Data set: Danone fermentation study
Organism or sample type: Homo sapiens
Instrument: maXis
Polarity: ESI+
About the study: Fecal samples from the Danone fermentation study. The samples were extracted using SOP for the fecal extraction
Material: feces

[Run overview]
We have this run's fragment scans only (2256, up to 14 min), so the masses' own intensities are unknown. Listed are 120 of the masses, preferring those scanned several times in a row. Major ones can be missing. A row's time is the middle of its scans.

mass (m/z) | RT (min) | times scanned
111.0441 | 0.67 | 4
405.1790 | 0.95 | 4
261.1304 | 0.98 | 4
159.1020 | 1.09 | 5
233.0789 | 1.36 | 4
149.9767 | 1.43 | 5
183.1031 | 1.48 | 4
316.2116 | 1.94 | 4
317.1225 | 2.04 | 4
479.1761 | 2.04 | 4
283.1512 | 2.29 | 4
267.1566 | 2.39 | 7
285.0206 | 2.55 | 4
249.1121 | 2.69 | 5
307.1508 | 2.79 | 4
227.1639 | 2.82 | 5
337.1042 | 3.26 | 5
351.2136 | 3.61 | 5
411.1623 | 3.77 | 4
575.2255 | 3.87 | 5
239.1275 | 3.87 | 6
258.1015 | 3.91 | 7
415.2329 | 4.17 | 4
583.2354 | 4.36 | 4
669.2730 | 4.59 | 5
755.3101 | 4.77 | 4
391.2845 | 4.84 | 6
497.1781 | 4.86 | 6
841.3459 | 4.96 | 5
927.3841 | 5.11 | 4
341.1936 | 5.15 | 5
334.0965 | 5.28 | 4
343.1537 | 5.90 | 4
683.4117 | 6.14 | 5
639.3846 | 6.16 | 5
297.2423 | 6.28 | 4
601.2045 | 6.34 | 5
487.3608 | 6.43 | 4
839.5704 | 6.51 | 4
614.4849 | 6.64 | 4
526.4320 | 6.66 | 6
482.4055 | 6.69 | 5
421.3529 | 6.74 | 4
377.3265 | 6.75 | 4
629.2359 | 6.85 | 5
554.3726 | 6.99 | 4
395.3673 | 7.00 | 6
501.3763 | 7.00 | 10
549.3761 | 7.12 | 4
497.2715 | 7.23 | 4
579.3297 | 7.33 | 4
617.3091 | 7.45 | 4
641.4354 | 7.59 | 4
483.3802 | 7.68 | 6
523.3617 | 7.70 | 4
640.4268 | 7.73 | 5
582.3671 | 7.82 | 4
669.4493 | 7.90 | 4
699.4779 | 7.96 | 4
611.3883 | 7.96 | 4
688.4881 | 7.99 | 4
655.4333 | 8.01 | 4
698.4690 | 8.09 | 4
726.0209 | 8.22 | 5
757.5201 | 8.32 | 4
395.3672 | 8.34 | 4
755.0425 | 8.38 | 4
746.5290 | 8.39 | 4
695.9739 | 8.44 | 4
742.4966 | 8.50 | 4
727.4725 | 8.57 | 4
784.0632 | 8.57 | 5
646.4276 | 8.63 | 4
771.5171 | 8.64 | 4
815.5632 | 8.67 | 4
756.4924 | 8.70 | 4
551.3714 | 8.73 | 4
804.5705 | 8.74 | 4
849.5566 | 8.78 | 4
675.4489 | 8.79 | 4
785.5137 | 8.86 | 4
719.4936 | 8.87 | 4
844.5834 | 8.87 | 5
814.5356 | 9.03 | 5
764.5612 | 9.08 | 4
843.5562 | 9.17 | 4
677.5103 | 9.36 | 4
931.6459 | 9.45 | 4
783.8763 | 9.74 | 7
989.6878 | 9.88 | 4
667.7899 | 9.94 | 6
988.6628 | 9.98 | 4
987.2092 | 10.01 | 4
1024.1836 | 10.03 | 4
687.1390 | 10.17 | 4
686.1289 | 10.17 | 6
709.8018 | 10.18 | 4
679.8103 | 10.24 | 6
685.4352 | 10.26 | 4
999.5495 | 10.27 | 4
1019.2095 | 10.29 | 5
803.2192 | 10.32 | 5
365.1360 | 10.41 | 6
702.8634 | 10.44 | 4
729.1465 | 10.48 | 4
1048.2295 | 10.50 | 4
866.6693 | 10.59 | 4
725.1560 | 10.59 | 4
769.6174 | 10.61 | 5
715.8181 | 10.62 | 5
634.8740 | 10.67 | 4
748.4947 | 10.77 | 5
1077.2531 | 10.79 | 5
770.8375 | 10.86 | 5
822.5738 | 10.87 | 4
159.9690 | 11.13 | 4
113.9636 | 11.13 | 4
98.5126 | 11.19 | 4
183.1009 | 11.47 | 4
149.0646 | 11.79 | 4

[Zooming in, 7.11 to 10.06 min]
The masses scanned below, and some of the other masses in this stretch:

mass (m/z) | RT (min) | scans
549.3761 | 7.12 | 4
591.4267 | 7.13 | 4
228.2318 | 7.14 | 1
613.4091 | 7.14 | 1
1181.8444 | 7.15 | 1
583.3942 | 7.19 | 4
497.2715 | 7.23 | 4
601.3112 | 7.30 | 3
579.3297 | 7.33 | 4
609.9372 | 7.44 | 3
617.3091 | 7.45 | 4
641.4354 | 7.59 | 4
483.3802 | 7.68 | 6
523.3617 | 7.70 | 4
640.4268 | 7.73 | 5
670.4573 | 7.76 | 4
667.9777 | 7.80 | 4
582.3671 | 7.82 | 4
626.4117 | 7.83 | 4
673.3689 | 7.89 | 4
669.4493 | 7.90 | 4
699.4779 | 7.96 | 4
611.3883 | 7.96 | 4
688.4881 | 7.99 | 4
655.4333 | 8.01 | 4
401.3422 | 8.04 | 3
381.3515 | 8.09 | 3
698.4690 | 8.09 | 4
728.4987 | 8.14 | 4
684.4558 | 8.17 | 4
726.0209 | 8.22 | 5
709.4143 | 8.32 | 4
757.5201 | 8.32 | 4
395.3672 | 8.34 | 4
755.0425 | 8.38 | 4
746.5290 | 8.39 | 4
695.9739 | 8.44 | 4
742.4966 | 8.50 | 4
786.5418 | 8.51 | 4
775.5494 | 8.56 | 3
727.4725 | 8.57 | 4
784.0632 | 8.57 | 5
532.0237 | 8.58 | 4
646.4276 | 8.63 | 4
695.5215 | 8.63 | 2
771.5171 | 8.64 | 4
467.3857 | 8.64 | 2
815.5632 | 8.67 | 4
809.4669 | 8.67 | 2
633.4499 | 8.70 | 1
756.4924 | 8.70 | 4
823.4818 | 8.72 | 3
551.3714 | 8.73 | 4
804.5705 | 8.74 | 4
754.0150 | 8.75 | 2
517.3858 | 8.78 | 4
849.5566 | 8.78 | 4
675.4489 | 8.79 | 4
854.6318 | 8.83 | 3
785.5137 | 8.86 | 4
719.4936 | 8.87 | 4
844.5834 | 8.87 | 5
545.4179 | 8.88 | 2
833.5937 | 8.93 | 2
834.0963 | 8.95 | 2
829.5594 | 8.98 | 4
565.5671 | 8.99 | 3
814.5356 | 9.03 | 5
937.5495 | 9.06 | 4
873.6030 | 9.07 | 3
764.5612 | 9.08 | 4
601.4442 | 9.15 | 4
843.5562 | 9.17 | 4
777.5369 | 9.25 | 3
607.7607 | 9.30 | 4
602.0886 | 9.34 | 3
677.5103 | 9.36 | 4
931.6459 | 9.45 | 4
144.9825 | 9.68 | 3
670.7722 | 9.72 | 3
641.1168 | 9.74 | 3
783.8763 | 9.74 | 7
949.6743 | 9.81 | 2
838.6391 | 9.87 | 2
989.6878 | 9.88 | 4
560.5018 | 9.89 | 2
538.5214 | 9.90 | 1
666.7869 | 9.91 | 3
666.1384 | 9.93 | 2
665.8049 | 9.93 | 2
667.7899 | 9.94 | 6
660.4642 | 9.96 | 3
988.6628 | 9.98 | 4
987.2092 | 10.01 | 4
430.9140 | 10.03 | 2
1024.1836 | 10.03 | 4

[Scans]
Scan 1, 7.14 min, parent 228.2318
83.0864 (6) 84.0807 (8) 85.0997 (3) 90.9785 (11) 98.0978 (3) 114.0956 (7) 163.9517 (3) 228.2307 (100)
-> Ion formula C14H30NO+; adduct and structure open. A better scan would help confirm this.

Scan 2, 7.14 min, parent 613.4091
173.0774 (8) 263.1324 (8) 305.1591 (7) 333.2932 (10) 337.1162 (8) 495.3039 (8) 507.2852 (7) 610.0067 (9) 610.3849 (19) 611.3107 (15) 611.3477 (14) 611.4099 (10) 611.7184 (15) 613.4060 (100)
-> Best ion formula, uncertain: C35H58NaO7+. Another ion of the same compound would help confirm this.

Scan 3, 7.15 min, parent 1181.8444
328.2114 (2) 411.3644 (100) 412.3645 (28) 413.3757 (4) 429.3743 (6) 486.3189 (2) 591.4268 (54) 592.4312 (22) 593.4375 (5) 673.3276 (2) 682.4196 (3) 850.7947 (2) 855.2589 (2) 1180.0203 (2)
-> Ion formula C70H117O14+; adduct and structure open. Some main peaks are unassigned, so the spectrum may be mixed.

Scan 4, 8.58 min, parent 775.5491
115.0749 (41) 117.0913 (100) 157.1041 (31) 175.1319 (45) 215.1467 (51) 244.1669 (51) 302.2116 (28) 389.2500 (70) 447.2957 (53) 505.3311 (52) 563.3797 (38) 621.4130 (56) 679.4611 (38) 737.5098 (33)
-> By mass alone: 117.0913 C6H13O2+.

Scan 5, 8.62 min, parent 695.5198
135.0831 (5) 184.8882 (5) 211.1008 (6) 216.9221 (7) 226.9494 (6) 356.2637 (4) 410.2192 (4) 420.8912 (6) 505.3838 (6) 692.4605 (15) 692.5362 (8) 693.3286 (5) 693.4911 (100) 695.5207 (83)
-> Ion formula C42H72NaO6+; adduct and structure open. Another ion of the same compound would help confirm this.

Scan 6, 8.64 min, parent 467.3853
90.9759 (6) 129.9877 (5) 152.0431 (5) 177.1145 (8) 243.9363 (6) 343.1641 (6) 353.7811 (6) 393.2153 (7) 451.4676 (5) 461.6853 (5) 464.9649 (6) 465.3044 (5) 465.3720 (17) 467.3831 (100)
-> Best ion formula, uncertain: C30H52NaO2+. A better scan would help confirm this.

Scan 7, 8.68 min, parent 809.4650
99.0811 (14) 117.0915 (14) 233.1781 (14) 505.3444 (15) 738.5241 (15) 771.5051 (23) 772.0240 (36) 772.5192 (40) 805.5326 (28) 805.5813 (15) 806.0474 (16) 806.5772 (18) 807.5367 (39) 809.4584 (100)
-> By mass alone: 117.0915 C6H13O2+, 99.0811 C6H11O+.

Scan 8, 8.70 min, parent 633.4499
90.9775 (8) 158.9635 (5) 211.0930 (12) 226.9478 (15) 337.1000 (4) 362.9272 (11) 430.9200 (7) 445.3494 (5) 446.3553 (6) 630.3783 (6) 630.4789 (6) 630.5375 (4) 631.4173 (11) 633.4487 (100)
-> Best ion formula, uncertain: C39H62NaO5+. Another ion of the same compound would help confirm this.

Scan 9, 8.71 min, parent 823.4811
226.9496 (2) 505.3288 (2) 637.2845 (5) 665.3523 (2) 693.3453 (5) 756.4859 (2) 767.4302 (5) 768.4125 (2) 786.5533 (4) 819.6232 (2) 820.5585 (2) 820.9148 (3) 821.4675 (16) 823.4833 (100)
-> Best ion formula, uncertain: C42H72NaO14+.

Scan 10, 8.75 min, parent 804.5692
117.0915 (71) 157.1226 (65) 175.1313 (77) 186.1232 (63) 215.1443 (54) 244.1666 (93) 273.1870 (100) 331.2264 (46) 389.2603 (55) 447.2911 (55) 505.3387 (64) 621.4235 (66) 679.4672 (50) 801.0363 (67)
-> By mass alone: 157.1226 C9H17O2+, 117.0915 C6H13O2+.

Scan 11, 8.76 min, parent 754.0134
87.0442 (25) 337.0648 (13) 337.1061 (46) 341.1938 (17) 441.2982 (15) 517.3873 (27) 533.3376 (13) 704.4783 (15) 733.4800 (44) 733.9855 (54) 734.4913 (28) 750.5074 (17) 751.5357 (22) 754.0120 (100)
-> Best ion formula, uncertain: C29H17NNaO22+.

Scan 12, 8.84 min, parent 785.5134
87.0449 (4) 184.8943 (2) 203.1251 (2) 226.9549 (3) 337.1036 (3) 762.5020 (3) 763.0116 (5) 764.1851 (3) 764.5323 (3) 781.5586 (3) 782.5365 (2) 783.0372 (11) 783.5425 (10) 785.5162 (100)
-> By mass alone: 87.0449 C4H7O2+.

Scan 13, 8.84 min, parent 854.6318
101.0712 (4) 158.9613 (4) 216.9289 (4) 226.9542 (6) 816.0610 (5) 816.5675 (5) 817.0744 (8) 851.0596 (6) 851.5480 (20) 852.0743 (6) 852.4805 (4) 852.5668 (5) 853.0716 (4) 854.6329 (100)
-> Best ion formula, uncertain: C46H89NNaO11+. Another ion of the same compound would help confirm this.

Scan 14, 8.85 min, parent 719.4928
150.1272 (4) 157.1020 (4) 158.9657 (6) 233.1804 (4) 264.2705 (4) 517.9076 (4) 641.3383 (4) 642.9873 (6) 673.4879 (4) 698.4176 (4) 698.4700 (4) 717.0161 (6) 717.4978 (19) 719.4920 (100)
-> Losses from the precursor: CH2O2 to 673.4879. By mass alone: 150.1272 C10H16N+.

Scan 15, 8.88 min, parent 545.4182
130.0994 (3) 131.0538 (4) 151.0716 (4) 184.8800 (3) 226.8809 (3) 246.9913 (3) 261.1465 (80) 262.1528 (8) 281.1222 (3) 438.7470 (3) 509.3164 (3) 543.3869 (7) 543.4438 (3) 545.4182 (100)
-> Best ion formula, uncertain: C34H57O5+. A better scan would help confirm this.

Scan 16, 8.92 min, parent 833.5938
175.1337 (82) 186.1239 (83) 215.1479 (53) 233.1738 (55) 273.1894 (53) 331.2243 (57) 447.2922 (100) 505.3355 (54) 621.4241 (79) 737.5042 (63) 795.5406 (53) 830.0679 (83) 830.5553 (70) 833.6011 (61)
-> No confident match or formula.

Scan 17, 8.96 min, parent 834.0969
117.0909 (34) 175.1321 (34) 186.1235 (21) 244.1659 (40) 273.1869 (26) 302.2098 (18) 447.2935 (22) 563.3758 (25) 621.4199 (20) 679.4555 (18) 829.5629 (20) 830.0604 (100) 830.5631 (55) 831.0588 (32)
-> Not annotated.

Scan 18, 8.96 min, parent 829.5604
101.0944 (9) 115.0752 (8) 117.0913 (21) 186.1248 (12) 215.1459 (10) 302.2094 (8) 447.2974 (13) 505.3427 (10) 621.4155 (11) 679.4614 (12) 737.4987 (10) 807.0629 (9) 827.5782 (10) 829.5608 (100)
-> By mass alone: 117.0913 C6H13O2+.

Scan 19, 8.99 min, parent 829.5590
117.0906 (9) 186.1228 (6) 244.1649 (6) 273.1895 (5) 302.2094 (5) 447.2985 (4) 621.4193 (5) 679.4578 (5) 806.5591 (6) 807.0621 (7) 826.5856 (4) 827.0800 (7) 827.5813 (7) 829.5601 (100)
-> Unassigned.

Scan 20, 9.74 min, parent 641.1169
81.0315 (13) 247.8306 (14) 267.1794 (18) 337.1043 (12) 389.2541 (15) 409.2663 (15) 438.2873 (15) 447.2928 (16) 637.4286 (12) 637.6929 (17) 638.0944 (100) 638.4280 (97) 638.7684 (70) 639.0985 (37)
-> Best ion formula, uncertain: C30H25O16+. A better scan would help confirm this. Some main peaks are unassigned, so the spectrum may be mixed.

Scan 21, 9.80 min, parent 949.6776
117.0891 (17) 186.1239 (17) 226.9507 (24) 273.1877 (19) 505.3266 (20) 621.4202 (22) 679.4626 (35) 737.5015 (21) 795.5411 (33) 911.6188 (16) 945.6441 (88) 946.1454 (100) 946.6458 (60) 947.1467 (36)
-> Unassigned.

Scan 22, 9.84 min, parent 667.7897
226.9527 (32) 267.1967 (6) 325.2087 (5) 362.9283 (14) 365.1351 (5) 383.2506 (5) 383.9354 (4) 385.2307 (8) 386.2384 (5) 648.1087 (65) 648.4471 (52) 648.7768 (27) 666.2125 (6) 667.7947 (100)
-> Likely inorganic or metal-containing ion. A better scan would help confirm this.

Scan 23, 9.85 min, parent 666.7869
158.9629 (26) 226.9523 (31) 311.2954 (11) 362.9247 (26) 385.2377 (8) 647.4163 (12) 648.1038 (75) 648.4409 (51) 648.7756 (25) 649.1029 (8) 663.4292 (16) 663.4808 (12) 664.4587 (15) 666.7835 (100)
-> Likely inorganic or metal-containing ion. A better scan would help confirm this.

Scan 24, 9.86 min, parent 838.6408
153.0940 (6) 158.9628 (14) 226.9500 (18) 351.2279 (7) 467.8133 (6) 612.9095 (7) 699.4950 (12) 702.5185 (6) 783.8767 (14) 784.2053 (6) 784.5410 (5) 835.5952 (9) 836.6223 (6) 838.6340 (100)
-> Best ion formula, uncertain: C46H89NNaO10+. Another ion of the same compound would help confirm this.

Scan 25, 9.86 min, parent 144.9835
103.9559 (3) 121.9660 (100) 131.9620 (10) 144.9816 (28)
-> Likely chromium adduct ion: CrC2H7NO3+.

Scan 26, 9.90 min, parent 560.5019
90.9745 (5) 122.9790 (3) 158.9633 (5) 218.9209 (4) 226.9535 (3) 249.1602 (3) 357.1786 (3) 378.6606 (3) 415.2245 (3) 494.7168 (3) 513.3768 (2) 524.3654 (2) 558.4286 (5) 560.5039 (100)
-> Best ion formula, uncertain: C36H66NO3+. A better scan would help confirm this.

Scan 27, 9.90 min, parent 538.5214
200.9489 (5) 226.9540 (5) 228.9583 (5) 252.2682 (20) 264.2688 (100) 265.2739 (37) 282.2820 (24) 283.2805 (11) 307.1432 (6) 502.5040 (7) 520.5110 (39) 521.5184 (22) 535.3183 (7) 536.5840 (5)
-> Likely the lipid Cer 34:1;O2 (C34H67NO3, [M+H]+). A better scan would help confirm this.
Peak formulas, by exact mass:
- m/z 252.2682 C17H34N+
- m/z 264.2688 C18H34N+
- m/z 520.5110 C34H66NO2+ loss of H2O

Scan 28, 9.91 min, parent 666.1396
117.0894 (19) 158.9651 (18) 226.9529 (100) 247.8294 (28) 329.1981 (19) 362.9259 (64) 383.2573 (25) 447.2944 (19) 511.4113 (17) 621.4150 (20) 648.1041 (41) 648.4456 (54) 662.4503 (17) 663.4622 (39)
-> Likely inorganic or metal-containing ion. A better scan would help confirm this.

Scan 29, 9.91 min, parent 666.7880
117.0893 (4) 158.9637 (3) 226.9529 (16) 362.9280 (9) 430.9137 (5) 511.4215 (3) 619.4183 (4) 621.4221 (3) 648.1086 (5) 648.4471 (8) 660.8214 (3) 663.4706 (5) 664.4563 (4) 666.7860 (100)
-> Likely inorganic or metal-containing ion. A better scan would help confirm this.

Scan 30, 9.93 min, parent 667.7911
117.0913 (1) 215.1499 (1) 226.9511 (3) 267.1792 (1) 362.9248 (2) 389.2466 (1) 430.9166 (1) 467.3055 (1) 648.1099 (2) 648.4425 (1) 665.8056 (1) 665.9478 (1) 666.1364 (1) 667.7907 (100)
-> Likely inorganic or metal-containing ion. A better scan would help confirm this.

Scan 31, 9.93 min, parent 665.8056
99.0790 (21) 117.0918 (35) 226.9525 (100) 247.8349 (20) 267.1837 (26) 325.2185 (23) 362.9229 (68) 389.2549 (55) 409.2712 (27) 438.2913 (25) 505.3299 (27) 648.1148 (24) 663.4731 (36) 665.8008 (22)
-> Likely inorganic or metal-containing ion. A better scan would help confirm this.

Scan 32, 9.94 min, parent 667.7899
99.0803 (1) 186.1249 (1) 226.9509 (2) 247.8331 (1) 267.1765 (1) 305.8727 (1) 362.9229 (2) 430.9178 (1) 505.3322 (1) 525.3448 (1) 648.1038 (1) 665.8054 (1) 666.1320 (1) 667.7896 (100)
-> Likely inorganic or metal-containing ion. A better scan would help confirm this.

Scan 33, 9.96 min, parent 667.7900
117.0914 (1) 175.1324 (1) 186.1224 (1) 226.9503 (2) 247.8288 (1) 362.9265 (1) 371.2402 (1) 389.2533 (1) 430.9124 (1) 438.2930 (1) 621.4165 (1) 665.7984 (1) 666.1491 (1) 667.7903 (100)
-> Likely inorganic or metal-containing ion.

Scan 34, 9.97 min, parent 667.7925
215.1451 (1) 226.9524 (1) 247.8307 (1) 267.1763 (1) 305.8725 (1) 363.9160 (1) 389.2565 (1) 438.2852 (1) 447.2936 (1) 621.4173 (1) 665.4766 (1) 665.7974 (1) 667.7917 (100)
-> Likely inorganic or metal-containing ion. A better scan would help confirm this.

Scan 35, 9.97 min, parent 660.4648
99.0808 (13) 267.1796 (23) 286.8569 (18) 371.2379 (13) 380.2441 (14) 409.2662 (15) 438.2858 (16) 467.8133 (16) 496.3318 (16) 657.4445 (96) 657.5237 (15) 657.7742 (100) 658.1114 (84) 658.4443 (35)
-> By mass alone: 99.0808 C6H11O+.

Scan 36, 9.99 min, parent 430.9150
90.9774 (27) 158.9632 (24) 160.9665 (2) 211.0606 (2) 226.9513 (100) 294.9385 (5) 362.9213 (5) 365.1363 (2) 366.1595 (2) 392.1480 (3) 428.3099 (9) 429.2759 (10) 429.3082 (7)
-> Likely salt cluster ion.

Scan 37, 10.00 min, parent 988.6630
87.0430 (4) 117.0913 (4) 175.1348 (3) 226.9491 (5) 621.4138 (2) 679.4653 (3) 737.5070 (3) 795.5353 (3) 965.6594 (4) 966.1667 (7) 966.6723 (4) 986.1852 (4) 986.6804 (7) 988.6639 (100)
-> By mass alone: 117.0913 C6H13O2+, 87.0430 C4H7O2+.

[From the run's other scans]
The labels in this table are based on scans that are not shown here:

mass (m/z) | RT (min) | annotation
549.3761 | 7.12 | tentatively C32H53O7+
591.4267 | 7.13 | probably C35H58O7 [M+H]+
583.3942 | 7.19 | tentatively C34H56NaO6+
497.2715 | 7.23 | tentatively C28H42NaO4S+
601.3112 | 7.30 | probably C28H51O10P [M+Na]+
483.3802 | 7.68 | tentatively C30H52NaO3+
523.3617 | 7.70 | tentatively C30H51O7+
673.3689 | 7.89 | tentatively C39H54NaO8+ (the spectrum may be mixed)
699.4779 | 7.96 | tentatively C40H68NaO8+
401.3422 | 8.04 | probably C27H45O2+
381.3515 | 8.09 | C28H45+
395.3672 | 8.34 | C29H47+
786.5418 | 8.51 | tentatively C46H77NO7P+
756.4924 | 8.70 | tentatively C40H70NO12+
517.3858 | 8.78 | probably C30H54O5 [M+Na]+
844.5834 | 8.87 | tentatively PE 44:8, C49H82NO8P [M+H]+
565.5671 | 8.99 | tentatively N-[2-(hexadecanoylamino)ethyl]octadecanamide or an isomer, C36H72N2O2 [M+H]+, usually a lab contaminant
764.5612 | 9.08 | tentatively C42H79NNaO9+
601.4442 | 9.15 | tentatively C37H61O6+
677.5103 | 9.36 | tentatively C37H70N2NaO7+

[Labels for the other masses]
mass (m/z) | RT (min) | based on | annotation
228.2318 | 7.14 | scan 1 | probably C14H30NO+
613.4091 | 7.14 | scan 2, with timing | probably [M+Na]+ of the molecule that gives 591.4267 (C35H58O7)
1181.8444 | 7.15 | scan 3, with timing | probably [2M+H]+ of the molecule that gives 591.4267 (C35H58O7)
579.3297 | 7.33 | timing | probably [M+H]+ of the molecule that gives 601.3112 (C28H51O10P)
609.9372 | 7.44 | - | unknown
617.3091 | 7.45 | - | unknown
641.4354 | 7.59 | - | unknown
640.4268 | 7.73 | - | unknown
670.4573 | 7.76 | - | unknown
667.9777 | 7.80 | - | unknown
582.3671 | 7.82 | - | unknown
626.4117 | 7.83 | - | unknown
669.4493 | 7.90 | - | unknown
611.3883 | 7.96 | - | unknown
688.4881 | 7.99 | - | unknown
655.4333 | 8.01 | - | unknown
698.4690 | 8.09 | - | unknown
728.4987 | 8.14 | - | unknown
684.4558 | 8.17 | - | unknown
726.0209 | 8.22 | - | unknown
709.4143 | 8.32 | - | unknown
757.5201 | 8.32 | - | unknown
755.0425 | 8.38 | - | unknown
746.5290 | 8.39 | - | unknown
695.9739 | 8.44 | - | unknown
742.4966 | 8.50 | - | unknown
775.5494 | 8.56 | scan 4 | unknown
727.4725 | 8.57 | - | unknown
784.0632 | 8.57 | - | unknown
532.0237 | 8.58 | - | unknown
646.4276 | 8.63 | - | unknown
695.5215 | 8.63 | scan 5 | probably C42H72NaO6+
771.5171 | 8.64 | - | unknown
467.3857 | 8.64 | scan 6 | tentatively C30H52NaO2+
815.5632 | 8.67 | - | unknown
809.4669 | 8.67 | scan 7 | unknown
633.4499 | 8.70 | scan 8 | tentatively C39H62NaO5+
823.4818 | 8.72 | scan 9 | tentatively C42H72NaO14+
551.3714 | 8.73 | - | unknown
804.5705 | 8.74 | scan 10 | unknown
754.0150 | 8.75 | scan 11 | tentatively C29H17NNaO22+
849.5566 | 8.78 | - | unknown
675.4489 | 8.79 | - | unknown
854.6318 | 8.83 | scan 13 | tentatively C46H89NNaO11+
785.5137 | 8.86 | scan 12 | unknown
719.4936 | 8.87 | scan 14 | unknown
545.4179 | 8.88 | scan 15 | tentatively C34H57O5+
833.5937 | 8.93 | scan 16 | unknown
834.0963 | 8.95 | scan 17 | unknown
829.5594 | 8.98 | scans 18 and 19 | unknown
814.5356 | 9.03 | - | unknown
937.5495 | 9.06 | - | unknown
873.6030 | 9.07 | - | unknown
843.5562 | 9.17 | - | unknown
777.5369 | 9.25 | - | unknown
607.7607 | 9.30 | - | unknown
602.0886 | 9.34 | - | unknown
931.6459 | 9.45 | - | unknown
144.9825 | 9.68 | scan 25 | probably a chromium adduct ion
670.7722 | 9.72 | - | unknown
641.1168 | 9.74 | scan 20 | tentatively C30H25O16+ (the spectrum may be mixed)
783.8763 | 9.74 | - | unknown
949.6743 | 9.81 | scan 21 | unknown
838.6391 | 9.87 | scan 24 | tentatively C46H89NNaO10+
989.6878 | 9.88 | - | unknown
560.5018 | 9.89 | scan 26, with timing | tentatively C36H66NO3+, though it may just be [M+Na]+ of the molecule that gives 538.5214 (likely Cer 34:1;O2)
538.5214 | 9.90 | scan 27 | likely Cer 34:1;O2, C34H67NO3 [M+H]+
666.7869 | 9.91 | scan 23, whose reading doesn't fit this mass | unknown
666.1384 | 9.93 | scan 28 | probably an inorganic or metal-containing ion
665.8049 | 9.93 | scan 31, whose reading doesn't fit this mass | unknown
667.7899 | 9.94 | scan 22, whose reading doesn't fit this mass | unknown
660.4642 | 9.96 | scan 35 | unknown
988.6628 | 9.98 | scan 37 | unknown
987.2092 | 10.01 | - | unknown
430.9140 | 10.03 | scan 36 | probably a salt cluster ion
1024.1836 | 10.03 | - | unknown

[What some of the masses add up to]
- At 7.13 min, 3 masses probably come from one molecule, C35H58O7: 591.4267 [M+H]+, 613.4091 [M+Na]+ and 1181.8444 [2M+H]+.
- At 7.30 min, 2 masses probably come from one molecule, C28H51O10P: 601.3112 [M+Na]+ and 579.3297 [M+H]+.